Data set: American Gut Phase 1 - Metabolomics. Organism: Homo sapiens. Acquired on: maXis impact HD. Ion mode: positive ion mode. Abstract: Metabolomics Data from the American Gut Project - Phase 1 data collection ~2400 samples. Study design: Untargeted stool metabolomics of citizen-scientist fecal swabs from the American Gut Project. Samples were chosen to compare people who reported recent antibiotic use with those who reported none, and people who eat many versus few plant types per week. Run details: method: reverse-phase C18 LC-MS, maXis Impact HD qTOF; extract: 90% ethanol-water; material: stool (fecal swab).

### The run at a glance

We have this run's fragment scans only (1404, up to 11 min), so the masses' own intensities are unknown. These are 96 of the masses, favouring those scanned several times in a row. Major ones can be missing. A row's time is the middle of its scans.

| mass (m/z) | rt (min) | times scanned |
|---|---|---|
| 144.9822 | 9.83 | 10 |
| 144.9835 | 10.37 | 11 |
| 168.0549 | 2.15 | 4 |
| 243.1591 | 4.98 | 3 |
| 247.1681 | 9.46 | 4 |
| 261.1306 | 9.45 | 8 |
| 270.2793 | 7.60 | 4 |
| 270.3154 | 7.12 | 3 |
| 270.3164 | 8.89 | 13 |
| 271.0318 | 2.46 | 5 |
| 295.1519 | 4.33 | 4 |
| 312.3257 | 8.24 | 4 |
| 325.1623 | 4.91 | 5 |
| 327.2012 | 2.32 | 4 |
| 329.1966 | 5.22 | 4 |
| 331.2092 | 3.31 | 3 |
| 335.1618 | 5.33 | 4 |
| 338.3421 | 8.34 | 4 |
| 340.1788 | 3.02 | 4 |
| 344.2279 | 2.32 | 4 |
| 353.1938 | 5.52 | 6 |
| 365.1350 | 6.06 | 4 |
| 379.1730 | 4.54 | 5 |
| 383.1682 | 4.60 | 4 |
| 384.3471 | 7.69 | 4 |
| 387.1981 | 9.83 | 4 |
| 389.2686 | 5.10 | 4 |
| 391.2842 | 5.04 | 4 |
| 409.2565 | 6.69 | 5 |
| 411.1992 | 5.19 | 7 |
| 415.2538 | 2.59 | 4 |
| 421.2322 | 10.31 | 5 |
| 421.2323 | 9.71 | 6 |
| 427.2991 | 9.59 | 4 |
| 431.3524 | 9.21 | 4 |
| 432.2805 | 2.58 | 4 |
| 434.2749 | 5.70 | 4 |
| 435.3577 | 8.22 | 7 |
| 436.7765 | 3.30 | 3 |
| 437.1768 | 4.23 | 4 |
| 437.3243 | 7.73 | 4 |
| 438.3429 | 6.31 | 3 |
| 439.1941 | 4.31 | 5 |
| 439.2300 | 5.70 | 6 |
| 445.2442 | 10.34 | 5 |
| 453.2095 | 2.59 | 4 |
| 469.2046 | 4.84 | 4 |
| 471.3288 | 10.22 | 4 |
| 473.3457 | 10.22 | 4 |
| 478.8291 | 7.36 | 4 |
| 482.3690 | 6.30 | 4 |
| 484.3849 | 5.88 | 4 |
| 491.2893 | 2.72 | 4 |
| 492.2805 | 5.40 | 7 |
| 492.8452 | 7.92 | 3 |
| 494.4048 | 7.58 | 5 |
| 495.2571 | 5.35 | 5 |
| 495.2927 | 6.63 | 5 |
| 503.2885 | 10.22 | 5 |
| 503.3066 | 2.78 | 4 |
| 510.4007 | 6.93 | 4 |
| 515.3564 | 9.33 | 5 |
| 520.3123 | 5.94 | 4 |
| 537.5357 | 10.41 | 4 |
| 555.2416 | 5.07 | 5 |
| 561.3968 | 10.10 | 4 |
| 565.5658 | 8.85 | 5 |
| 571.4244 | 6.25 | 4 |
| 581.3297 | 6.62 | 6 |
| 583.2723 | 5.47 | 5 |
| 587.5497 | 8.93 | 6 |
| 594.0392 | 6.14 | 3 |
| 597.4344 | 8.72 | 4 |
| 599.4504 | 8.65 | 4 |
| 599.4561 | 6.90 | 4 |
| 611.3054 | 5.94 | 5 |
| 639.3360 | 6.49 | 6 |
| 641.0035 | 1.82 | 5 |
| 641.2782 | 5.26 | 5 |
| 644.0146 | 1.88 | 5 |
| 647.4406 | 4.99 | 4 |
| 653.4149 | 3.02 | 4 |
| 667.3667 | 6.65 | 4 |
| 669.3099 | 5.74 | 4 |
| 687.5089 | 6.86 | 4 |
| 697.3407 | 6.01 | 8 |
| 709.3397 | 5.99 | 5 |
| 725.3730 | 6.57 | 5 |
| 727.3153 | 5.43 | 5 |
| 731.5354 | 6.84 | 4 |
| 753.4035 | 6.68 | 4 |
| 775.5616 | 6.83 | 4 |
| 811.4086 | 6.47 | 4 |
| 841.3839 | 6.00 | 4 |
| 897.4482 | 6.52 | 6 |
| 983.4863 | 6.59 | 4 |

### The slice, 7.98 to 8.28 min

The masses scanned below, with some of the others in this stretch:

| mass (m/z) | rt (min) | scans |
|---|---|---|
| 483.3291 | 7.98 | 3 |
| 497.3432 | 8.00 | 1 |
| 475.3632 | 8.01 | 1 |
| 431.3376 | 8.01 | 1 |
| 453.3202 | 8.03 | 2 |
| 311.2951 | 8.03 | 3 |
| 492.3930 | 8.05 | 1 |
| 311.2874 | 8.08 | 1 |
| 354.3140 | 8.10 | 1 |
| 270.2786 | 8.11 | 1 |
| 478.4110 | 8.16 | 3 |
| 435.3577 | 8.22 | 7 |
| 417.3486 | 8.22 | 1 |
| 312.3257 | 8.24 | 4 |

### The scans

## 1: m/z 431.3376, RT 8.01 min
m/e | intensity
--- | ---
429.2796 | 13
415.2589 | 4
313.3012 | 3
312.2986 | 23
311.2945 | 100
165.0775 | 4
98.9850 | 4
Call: [M+H]+ of C24H46O6; a weak lead is 2-[2-(2-octadecanoyloxyethoxy)ethoxy]acetic acid, CCCCCCCCCCCCCCCCCC(=O)OCCOCCOCC(=O)O or something close to it. Estimated probability 0.60.
Peak assignments:
311.2945: C20H39O2+

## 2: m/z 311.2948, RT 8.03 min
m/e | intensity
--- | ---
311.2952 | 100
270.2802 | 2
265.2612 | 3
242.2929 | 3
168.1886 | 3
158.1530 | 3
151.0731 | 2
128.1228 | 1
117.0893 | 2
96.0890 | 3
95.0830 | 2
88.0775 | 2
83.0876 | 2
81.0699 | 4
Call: Ion C20H39O2+, likely [M+H]+ of C20H38O2; structure open.

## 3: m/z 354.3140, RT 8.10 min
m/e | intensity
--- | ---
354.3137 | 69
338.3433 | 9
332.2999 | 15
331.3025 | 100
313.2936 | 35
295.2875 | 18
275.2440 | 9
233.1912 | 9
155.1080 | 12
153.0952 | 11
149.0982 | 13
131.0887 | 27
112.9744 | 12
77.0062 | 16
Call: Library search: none. No confident formula.

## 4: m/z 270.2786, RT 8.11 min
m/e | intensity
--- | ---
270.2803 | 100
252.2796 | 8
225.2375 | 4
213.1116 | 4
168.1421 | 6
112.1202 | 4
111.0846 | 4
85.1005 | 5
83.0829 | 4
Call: Best ion formula, uncertain: C17H36NO+.

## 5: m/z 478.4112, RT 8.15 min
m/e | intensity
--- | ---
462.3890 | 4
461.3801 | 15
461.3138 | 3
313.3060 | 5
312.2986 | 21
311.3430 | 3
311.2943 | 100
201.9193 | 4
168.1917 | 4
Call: Ion formula C26H56NO6+; adduct and structure open. Much of the strong signal is not assigned to this ion.

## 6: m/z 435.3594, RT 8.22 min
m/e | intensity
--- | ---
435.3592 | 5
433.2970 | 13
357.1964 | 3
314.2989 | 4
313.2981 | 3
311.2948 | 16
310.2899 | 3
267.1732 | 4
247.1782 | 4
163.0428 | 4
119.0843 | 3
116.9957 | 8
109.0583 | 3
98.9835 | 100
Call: Best ion formula, uncertain: C24H52O4P+. Estimated probability 0.61.
Possible structures for C24H51O4P [M+H]+ (probability):
didodecyl hydrogen phosphate, CCCCCCCCCCCCOP(=O)(O)OCCCCCCCCCCCC (0.49)
other (0.51)
Peak assignments:
98.9835: H4O4P+
435.3592: C24H52O4P+ (precursor)

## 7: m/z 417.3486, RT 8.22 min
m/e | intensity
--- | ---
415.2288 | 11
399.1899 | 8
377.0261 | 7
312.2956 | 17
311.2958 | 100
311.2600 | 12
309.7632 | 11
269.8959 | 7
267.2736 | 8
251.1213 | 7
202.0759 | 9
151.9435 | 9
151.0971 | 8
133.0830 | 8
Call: Best ion formula, uncertain: C24H50O3P+. This ion alone may not settle the call.

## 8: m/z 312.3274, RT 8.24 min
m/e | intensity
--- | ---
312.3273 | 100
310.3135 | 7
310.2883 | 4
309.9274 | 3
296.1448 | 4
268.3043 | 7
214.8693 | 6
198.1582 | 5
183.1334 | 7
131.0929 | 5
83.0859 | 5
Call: Ion formula C20H42NO+; adduct and structure open. This scan alone may not settle the call.

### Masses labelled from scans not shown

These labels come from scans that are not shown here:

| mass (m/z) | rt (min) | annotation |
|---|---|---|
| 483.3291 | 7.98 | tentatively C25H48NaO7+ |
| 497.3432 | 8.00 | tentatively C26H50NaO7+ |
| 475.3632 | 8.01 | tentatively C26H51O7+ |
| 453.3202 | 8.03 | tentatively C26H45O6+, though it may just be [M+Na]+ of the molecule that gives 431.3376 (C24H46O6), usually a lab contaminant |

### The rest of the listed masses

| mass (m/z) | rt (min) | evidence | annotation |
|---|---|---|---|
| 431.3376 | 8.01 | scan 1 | tentatively 2-[2-(2-octadecanoyloxyethoxy)ethoxy]acetic acid or an isomer, C24H46O6 [M+H]+, usually a lab contaminant |
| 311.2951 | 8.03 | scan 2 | probably C20H38O2 [M+H]+ |
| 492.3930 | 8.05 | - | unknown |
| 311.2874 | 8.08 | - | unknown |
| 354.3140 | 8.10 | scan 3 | unknown |
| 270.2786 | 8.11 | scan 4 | tentatively C17H36NO+ |
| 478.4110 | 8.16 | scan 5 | probably C26H56NO6+ (the spectrum may be mixed) |
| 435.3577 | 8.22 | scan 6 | tentatively C24H52O4P+ |
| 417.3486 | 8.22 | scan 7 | tentatively C24H50O3P+ |
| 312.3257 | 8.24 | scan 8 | probably C20H42NO+ |